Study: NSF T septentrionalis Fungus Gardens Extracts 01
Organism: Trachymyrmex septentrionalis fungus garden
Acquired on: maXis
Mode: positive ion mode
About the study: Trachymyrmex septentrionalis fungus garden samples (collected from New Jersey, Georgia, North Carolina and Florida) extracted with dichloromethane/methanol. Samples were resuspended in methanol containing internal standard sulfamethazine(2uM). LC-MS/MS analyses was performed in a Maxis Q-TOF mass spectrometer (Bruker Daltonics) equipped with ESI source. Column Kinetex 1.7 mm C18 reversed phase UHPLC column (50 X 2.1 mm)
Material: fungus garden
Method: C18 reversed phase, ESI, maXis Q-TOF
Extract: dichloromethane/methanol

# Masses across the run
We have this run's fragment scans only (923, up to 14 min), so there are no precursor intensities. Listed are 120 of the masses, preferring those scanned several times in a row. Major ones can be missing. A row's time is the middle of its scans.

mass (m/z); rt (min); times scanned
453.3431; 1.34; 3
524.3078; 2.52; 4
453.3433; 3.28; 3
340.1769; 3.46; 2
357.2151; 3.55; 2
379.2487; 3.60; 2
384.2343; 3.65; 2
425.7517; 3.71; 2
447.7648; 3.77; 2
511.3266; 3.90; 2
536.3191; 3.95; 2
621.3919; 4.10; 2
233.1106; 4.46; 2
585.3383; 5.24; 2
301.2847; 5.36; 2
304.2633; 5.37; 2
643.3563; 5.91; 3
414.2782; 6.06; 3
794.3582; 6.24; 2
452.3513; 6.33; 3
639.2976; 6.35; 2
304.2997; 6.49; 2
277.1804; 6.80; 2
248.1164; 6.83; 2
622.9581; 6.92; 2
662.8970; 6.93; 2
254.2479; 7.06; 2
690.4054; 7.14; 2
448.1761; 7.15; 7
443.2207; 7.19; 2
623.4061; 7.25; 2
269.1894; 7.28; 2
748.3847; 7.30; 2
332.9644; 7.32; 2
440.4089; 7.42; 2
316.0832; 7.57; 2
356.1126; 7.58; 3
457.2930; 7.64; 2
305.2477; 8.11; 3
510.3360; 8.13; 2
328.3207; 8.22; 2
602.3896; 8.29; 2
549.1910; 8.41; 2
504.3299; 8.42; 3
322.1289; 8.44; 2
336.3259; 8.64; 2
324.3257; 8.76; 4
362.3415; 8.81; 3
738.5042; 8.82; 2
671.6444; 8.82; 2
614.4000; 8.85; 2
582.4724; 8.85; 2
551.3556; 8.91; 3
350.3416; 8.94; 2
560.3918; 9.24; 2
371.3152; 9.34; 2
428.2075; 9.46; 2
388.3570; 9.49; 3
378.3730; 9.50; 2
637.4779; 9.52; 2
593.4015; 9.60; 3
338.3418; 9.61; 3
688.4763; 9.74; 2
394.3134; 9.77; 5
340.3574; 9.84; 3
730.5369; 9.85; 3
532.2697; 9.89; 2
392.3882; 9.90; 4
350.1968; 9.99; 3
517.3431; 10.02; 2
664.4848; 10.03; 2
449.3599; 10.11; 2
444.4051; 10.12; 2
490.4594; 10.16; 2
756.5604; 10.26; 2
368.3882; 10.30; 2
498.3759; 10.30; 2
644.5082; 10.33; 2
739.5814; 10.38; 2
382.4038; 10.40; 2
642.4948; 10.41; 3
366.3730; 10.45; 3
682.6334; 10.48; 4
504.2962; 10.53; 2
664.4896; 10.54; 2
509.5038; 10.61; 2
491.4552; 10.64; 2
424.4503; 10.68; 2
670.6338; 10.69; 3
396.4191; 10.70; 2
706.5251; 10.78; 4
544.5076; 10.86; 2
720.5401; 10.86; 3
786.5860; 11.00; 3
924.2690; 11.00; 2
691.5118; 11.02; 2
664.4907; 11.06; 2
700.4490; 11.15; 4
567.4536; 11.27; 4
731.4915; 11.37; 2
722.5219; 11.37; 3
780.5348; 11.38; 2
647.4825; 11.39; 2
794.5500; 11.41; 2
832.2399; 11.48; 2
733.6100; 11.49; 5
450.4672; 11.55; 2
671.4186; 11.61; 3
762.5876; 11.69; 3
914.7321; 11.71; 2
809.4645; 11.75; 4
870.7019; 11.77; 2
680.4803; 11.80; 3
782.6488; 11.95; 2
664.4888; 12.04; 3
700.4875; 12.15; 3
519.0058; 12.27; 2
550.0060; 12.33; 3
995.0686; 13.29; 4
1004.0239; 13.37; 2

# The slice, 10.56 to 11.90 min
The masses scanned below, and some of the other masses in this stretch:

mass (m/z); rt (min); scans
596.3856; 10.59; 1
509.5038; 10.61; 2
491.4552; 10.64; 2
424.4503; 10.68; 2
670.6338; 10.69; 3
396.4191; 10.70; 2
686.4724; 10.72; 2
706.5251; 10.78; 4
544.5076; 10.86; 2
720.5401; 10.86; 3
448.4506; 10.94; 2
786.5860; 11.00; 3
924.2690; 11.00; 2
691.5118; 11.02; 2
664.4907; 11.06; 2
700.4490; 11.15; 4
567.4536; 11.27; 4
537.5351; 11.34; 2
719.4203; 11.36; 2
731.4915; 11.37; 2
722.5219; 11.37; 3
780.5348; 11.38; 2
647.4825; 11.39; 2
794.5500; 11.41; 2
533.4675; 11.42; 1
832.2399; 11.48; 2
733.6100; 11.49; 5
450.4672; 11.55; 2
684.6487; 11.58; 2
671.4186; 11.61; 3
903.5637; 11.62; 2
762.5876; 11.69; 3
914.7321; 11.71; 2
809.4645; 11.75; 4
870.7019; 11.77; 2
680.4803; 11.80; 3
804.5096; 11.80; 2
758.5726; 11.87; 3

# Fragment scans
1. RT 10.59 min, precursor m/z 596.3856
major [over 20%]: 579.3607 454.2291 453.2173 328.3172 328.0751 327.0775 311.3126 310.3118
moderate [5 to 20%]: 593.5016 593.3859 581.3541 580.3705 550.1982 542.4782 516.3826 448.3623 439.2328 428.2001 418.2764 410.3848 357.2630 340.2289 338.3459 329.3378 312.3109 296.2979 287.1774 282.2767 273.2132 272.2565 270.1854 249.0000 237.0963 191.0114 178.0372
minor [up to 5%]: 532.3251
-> Tentative composition C36H55NO4P+. Another ion of the same compound would help confirm this.

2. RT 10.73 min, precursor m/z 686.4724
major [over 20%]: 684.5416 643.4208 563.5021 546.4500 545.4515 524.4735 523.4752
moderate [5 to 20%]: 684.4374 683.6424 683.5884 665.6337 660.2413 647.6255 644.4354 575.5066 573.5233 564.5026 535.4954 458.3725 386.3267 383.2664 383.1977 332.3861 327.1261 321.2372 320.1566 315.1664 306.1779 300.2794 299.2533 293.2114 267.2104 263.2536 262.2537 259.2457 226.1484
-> A weak lead: PE 30:0, C35H70NO8P, [M+Na]+.

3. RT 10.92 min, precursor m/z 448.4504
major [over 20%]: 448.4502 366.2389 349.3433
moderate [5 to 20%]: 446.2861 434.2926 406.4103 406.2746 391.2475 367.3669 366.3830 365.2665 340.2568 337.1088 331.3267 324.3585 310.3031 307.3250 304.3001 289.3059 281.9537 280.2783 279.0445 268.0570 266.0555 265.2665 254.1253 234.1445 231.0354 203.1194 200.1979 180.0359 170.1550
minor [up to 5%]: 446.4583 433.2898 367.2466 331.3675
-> Tentative composition C30H58NO+. A better scan would help confirm this.

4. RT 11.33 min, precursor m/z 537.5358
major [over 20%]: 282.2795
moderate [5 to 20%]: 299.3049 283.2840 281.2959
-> [M+H]+ of C34H68N2O2; a weak lead is N-[2-(hexadecanoylamino)ethyl]hexadecanamide, CCCCCCCCCCCCCCCC(=O)NCCNC(=O)CCCCCCCCCCCCCCC or something close to it. (p = 0.68).
Fragment ions: 281.2959 C18H37N2+ | 282.2795 C18H36NO+ | 299.3049 C18H39N2O+

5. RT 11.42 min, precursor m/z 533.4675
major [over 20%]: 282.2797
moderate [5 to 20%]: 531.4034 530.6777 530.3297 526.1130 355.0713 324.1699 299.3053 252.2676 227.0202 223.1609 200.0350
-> Ranked ion formulas (unconfirmed): C33H61N2O3+, score 0.23. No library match.

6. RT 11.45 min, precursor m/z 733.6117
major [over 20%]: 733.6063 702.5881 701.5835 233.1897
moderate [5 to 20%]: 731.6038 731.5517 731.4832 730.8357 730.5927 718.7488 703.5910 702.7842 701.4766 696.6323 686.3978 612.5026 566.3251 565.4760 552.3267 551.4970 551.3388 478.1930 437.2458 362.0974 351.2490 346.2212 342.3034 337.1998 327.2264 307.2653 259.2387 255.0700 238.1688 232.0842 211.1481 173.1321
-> Precursor loses CH4O to 701.5835. No confident formula. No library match.

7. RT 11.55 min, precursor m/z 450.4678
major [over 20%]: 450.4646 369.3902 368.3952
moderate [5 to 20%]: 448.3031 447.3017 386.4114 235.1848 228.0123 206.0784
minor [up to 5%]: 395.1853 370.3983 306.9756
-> Tentative composition C30H60NO+. A better scan would help confirm this. Much of the strong signal is not assigned to this ion.

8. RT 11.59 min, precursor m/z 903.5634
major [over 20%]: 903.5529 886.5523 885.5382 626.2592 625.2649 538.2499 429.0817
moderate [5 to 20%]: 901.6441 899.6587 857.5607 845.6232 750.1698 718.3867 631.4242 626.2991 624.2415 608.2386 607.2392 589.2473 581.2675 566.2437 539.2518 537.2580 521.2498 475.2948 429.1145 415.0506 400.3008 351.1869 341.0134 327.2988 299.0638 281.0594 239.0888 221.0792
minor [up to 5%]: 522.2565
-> Tentative composition C55H75N4O7+. A better scan would help confirm this. (p = 0.69).
Fragment ions: 221.0792 C10H11N3O3+• | 239.0888 C10H13N3O4+• | 327.2988 C19H39N2O2+ | 400.3008 C29H38N+ | 429.0817 C22H13N4O6+ | 475.2948 C30H39N2O3+ | 537.2580 C30H37N2O7+ | 538.2499 C38H34O3+• | 608.2386 C35H34N3O7+ | 625.2649 C35H37N4O7+ | 718.3867 C44H52N3O6+ | 857.5607 C54H73N4O5+ (CH2O2 lost) | 903.5529 precursor

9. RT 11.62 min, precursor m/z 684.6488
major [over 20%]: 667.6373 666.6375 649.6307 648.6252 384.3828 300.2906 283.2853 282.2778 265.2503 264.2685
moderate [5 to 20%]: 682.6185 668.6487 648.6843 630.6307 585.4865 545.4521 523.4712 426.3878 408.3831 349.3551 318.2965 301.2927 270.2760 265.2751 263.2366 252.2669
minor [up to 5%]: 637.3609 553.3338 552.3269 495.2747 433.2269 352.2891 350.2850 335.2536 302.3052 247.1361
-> A weak lead: Cer 42:0;O4, C42H85NO5, [M+H]+. (p = 0.51).
Fragment ions: 263.2366 C18H31O+ | 264.2685 C18H34N+ | 282.2778 C18H36NO+ | 300.2906 C18H38NO2+ | 302.3052 C18H40NO2+ | 384.3828 C24H50NO2+ | 648.6252 C42H82NO3+ (2 H2O lost) | 666.6375 C42H84NO4+ (H2O lost)

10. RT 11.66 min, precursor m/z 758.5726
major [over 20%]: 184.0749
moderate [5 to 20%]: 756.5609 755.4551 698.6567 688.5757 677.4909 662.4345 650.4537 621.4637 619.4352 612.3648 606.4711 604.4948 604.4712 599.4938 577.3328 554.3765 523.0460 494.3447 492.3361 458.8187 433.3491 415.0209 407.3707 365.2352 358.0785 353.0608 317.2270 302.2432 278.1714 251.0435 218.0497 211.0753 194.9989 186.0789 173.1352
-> The ion is C42H81NO8P+. A better scan would help confirm this.

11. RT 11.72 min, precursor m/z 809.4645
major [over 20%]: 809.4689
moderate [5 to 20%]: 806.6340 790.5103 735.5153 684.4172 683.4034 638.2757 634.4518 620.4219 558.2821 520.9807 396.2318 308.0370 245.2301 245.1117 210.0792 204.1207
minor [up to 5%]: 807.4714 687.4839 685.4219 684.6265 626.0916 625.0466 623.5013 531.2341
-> Tentative composition C41H70NaO14+. A better scan would help confirm this.

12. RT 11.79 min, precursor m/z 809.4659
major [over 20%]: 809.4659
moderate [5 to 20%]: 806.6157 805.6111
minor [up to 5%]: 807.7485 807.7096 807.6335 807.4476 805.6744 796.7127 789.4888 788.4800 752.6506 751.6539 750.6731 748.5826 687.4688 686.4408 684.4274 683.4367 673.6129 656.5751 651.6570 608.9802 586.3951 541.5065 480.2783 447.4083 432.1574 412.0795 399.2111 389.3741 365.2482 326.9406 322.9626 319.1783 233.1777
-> Tentative composition C41H70NaO14+. A better scan would help confirm this.

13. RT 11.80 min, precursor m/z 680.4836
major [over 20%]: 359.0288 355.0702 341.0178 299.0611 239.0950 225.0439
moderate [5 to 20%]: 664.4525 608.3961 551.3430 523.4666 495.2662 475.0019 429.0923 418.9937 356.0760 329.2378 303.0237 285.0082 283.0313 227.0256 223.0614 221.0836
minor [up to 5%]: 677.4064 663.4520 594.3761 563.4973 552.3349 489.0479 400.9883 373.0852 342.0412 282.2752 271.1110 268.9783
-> Likely siloxane background ion. (p = 0.95)

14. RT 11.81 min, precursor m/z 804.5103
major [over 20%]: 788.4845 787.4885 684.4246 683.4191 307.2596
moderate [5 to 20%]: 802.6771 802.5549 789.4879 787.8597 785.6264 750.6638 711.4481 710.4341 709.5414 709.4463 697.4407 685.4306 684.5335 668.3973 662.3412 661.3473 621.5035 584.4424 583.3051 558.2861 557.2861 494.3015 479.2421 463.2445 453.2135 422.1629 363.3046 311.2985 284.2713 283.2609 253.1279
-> Tentative composition C41H74NO14+. Another ion of the same compound would help confirm this. (p = 0.57).
Fragment ions: 253.1279 C10H21O7+ | 363.3046 C27H39+ | 683.4191 C33H63O14+ | 684.4246 C40H60O9+• | 710.4341 C34H64NO14+ (C7H10 lost)

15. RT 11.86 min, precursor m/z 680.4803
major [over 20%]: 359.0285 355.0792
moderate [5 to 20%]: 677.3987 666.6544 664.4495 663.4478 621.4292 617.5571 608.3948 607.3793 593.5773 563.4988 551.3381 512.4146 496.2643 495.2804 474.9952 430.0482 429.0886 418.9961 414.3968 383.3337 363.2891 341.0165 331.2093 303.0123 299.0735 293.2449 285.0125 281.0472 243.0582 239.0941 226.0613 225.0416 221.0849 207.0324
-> Likely siloxane background ion. A better scan would help confirm this. (p = 0.91)

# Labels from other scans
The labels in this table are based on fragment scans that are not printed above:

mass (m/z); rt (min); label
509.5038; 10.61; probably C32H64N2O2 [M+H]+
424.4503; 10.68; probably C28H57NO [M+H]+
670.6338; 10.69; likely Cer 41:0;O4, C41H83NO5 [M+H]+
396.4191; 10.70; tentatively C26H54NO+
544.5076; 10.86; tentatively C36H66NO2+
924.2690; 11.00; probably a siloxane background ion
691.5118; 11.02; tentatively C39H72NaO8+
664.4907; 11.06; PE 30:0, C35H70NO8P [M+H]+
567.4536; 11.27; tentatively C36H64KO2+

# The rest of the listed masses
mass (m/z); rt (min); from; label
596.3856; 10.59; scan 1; tentatively C36H55NO4P+
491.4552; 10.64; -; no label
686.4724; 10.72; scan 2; tentatively PE 30:0, C35H70NO8P [M+Na]+
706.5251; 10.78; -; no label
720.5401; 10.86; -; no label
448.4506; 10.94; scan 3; tentatively C30H58NO+
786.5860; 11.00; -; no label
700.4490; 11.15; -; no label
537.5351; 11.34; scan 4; tentatively N-[2-(hexadecanoylamino)ethyl]hexadecanamide or an isomer, C34H68N2O2 [M+H]+, usually a lab contaminant
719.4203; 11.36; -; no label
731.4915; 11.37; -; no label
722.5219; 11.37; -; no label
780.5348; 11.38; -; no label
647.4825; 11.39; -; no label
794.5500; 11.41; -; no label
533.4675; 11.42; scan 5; no label
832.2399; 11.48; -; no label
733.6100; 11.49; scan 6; no label
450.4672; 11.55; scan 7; tentatively C30H60NO+ (the spectrum may be mixed)
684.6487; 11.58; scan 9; tentatively Cer 42:0;O4, C42H85NO5 [M+H]+
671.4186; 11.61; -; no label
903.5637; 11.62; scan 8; tentatively C55H75N4O7+
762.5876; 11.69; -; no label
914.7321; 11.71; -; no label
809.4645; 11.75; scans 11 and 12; tentatively C41H70NaO14+
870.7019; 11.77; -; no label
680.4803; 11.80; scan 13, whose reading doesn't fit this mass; no label
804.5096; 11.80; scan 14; tentatively C41H74NO14+
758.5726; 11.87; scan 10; probably C42H81NO8P+